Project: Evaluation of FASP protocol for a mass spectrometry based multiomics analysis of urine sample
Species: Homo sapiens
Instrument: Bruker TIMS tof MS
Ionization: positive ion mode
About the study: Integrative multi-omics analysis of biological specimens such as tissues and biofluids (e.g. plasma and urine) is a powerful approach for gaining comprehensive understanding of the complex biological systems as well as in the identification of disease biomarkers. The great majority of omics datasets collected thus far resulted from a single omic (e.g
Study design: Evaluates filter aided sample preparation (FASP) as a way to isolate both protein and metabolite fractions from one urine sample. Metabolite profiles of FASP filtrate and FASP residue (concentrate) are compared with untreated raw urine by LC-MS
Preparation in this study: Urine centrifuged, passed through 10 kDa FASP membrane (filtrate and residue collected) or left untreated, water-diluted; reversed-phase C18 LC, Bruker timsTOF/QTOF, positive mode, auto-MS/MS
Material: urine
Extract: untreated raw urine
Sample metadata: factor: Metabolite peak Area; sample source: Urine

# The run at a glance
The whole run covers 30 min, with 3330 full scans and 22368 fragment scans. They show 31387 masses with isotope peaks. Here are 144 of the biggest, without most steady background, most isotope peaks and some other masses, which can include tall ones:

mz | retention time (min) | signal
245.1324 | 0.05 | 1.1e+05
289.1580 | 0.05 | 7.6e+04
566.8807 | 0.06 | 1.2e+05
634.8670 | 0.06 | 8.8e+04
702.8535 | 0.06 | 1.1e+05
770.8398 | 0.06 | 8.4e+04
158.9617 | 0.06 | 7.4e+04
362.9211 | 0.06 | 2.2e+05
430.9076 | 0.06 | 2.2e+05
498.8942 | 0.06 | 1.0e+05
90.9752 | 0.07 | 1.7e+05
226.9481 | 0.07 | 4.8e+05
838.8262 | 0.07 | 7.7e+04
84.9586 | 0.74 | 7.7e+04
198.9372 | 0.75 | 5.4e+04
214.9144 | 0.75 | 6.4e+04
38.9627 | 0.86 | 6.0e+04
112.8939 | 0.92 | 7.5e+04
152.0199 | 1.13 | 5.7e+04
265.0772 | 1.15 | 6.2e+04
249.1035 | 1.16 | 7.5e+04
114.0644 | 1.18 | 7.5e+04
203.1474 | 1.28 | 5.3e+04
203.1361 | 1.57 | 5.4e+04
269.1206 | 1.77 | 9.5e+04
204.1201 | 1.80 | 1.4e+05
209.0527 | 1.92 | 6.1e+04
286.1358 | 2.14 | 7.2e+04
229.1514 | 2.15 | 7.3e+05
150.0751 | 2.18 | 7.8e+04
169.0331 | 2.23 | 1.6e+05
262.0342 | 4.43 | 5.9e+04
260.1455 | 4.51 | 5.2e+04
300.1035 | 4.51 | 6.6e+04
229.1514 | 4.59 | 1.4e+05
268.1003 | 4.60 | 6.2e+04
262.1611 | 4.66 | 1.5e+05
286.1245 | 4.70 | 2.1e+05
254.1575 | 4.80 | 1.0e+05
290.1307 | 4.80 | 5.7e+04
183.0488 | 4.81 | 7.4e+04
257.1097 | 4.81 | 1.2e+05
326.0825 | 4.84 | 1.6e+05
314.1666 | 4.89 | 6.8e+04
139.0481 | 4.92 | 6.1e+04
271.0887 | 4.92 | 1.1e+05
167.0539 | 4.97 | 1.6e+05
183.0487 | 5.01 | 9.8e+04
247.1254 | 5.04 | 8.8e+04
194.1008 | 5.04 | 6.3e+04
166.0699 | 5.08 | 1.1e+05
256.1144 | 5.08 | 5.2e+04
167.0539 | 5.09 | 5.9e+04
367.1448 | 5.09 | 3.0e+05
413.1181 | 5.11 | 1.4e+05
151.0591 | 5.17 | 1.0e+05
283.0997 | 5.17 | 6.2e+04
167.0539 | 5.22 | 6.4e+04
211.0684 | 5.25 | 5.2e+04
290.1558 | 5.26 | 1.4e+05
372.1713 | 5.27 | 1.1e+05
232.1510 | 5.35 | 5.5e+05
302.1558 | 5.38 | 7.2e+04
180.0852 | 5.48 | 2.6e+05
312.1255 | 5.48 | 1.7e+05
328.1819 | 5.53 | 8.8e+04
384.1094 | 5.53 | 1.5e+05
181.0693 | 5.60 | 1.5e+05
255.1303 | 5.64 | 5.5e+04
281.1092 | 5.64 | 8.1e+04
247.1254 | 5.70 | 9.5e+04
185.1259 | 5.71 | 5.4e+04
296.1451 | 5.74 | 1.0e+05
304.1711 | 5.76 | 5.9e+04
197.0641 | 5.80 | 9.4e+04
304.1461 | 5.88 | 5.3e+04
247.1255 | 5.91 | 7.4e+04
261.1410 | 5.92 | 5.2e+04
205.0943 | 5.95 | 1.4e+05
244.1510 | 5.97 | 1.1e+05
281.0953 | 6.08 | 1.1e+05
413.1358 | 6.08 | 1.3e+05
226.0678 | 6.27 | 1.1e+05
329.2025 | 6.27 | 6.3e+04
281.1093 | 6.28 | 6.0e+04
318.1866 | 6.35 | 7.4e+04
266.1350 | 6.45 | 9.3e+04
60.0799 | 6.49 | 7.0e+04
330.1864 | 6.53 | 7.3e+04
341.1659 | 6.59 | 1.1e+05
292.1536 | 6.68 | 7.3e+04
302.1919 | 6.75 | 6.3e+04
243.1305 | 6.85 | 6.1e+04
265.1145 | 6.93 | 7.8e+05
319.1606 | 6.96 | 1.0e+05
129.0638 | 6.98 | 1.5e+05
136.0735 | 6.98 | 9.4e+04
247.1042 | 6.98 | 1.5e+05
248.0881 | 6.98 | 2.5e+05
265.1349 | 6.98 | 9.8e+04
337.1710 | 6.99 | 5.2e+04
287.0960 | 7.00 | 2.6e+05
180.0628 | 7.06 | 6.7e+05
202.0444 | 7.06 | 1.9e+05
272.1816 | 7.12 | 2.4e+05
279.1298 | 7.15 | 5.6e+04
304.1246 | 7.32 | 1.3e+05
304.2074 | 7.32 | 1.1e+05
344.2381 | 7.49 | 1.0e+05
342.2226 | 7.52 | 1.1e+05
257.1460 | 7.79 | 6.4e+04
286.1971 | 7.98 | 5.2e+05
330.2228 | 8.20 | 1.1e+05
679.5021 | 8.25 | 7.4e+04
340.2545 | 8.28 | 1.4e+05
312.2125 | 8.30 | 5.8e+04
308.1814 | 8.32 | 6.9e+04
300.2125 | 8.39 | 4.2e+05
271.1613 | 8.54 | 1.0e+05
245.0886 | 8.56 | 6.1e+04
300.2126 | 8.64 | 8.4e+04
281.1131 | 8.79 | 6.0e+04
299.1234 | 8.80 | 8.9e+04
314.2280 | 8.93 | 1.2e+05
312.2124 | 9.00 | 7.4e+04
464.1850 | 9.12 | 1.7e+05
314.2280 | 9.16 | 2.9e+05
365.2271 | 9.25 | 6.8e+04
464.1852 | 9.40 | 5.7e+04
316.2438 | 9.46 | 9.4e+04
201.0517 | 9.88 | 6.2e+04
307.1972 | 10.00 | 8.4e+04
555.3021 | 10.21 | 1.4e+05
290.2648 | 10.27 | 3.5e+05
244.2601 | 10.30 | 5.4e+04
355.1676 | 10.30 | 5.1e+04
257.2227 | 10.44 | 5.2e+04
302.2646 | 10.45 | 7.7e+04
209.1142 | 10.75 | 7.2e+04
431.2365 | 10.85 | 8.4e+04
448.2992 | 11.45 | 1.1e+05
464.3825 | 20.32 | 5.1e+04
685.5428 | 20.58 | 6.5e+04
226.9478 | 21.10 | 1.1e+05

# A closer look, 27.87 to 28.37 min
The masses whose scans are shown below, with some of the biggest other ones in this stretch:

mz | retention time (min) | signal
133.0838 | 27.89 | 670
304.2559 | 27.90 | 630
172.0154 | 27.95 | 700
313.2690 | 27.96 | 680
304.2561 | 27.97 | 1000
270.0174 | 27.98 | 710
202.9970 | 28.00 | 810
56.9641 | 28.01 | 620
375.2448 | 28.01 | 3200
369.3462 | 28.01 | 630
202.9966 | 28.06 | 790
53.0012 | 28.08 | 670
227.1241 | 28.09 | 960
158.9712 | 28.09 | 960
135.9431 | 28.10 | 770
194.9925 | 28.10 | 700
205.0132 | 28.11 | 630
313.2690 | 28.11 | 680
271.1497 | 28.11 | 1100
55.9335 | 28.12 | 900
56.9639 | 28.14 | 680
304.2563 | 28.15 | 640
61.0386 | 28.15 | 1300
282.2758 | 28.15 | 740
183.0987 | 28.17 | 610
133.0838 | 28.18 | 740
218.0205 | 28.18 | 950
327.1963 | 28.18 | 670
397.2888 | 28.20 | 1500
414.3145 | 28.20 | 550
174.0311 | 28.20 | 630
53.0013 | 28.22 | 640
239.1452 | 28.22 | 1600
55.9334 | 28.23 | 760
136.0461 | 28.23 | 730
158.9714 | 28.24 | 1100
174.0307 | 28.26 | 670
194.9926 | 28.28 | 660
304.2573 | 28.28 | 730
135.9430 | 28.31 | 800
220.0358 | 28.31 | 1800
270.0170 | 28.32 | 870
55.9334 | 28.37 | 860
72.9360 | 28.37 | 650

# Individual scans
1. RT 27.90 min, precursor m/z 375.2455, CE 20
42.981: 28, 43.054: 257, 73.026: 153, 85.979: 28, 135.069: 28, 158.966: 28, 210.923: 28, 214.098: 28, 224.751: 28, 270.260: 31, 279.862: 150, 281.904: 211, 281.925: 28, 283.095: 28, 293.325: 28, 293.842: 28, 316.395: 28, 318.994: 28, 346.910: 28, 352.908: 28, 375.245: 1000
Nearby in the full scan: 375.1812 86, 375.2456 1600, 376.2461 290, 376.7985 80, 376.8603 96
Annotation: Best ion formula, uncertain: C21H36NaO4+. Another ion of the same compound would help confirm this.

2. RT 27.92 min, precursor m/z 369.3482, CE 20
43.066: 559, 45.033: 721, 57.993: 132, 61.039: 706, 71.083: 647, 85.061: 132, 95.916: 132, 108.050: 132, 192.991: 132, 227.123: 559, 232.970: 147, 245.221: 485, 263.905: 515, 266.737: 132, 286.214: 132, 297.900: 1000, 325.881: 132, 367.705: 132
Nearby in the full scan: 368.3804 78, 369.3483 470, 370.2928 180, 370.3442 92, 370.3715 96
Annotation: Small ions: 71.083 C5H11+, 45.033 C2H5O+.

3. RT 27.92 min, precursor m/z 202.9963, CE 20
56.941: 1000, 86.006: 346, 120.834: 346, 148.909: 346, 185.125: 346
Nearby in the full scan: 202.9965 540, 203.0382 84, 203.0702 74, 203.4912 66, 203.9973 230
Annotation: Likely inorganic or metal-containing ion. Estimated probability 0.65.

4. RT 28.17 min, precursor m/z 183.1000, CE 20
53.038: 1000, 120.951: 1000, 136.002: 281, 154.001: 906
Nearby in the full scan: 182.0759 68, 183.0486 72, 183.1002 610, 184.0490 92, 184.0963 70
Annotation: Best ion formula, uncertain: C10H15O3+. Some main peaks are unassigned, so the spectrum may be mixed.

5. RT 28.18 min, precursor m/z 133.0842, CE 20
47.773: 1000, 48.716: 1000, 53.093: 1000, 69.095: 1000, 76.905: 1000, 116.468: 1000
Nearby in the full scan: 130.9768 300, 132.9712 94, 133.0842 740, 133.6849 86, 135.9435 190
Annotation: Best ion formula, uncertain: C6H13O3+. This scan alone may not settle the call. Some main peaks are unassigned, so the spectrum may be mixed.

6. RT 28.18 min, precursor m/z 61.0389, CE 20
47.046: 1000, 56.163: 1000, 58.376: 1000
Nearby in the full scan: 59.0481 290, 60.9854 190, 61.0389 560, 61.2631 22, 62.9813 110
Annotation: Best ion formula, uncertain: CH5N2O+. This scan alone may not settle the call. Some main peaks are unassigned, so the spectrum may be mixed.

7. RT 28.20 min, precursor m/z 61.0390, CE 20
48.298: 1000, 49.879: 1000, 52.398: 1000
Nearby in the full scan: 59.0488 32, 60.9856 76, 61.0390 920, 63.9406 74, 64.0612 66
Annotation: Best ion formula, uncertain: CH5N2O+. This scan alone may not settle the call. Some main peaks are unassigned, so the spectrum may be mixed.

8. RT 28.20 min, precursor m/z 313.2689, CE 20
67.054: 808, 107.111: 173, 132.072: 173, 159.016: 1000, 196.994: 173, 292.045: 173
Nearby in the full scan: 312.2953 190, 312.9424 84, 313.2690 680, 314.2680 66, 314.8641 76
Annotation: Best ion formula, uncertain: C19H37O3+. This scan alone may not settle the call. Some main peaks are unassigned, so the spectrum may be mixed.

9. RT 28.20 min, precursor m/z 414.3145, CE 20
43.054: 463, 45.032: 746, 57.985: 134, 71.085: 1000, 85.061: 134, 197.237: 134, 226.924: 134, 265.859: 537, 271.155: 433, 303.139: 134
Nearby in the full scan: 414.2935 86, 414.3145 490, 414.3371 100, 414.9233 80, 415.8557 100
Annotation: Small ions: 71.085 C5H11+, 45.032 C2H5O+, 43.054 C3H7+.

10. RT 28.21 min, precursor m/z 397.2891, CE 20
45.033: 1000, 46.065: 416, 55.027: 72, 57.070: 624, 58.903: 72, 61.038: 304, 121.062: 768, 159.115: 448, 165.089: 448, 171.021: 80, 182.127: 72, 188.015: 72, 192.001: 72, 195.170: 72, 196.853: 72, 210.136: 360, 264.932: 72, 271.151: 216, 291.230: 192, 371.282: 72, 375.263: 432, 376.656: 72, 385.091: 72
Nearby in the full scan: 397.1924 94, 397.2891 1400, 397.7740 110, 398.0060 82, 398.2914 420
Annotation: Small ions: 57.070 C4H9+, 55.027 C2H3N2+, 46.065 C2H8N+, 45.033 C2H5O+. Ranked ion formulas (unconfirmed): C19H37N6O3+ 0.09.

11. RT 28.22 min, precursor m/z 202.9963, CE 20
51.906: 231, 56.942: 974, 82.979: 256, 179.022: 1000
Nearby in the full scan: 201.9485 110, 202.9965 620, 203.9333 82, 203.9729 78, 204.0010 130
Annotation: Likely inorganic or metal-containing ion. Estimated probability 0.65.

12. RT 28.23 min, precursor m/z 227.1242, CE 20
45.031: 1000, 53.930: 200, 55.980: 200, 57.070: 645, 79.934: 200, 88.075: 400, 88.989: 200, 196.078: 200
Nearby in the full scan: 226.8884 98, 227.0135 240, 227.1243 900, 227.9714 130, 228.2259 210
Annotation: Small ions: 88.075 C4H10NO+, 57.070 C4H9+.

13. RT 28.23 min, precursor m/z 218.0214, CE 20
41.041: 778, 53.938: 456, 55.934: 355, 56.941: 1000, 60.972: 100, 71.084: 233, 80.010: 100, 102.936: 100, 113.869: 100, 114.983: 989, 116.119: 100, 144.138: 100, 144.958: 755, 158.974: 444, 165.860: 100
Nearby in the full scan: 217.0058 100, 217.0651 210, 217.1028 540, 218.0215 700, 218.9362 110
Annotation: Likely inorganic or metal-containing ion. Estimated probability 0.65.

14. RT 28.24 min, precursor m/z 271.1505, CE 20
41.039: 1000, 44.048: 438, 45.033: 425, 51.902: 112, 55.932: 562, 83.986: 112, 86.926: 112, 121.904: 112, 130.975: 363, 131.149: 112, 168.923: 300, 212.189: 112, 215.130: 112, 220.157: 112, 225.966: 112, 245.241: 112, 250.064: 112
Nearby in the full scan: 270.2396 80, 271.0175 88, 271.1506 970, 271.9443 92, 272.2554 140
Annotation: Small ions: 45.033 C2H5O+, 44.048 C2H6N+, 41.039 C3H5+.

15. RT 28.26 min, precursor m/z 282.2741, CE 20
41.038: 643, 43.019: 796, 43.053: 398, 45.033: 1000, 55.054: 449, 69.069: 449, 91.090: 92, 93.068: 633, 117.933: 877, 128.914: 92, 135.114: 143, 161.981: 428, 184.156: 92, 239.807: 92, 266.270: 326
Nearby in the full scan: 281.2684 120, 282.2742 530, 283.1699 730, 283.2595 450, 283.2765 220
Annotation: Best ion formula, uncertain: C18H36NO+. This scan alone may not settle the call. Estimated probability 0.77.
Fragment ions: 41.038 = C3H5+; 43.019 = C2H3O+; 43.053 = C3H7+; 45.033 = C2H5O+; 55.054 = C4H7+; 69.069 = C5H9+; 93.068 = C7H9+

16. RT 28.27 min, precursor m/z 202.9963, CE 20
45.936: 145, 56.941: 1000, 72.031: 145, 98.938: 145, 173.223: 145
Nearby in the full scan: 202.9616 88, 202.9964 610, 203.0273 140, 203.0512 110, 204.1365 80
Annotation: Likely inorganic or metal-containing ion. Estimated probability 0.65.

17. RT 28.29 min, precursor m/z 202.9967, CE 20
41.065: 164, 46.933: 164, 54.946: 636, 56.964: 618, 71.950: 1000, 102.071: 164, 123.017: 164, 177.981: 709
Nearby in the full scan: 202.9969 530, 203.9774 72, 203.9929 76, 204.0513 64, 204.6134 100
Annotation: Likely inorganic or metal-containing ion. Estimated probability 0.65.

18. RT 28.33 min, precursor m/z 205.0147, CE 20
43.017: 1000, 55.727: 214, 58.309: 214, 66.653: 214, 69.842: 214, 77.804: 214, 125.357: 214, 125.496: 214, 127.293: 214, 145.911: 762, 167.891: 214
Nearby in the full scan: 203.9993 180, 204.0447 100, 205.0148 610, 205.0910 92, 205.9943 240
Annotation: Tentatively 4-hydroxy-3-methoxybenzenesulfonic acid, COc1cc(S(=O)(=O)O)ccc1O (C7H8O5S, [M+H]+). Some main peaks are unassigned, so the spectrum may be mixed.

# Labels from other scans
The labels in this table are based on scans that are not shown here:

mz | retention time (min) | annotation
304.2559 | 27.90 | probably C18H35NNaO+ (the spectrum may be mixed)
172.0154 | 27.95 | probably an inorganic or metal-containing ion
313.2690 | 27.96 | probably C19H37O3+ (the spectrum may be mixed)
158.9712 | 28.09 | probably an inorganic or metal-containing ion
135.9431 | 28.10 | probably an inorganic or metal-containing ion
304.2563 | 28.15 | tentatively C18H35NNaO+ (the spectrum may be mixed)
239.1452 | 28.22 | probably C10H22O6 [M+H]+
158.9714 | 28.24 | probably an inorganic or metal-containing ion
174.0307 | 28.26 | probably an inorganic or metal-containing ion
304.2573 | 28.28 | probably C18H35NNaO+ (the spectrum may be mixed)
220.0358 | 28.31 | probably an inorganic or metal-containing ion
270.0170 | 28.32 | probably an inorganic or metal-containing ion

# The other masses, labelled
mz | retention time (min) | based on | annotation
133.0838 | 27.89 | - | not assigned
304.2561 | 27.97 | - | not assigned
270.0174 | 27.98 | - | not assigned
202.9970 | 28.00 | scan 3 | probably an inorganic or metal-containing ion
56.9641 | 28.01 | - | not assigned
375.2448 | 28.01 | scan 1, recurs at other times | tentatively C21H36NaO4+ (perhaps background, or a peak's tail)
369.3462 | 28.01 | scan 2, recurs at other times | not assigned (perhaps background, or a peak's tail)
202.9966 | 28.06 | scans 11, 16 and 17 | probably an inorganic or metal-containing ion
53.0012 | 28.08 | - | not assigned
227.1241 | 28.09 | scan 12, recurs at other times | not assigned (perhaps background, or a peak's tail)
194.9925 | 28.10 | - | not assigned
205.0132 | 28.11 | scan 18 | tentatively 4-hydroxy-3-methoxybenzenesulfonic acid, C7H8O5S [M+H]+ (the spectrum may be mixed)
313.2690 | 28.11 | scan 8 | tentatively C19H37O3+ (the spectrum may be mixed)
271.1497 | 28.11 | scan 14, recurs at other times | not assigned (perhaps background, or a peak's tail)
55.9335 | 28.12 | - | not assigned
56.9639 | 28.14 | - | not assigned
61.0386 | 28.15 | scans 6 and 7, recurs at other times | tentatively CH5N2O+ (the spectrum may be mixed) (perhaps background, or a peak's tail)
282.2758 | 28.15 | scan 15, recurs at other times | tentatively C18H36NO+ (perhaps background, or a peak's tail)
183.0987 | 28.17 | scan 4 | tentatively C10H15O3+ (the spectrum may be mixed)
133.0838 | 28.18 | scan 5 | tentatively C6H13O3+ (the spectrum may be mixed)
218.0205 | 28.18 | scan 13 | probably an inorganic or metal-containing ion
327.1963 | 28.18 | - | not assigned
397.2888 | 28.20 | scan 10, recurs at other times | not assigned (perhaps background, or a peak's tail)
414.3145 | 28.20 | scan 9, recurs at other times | not assigned (perhaps background, or a peak's tail)
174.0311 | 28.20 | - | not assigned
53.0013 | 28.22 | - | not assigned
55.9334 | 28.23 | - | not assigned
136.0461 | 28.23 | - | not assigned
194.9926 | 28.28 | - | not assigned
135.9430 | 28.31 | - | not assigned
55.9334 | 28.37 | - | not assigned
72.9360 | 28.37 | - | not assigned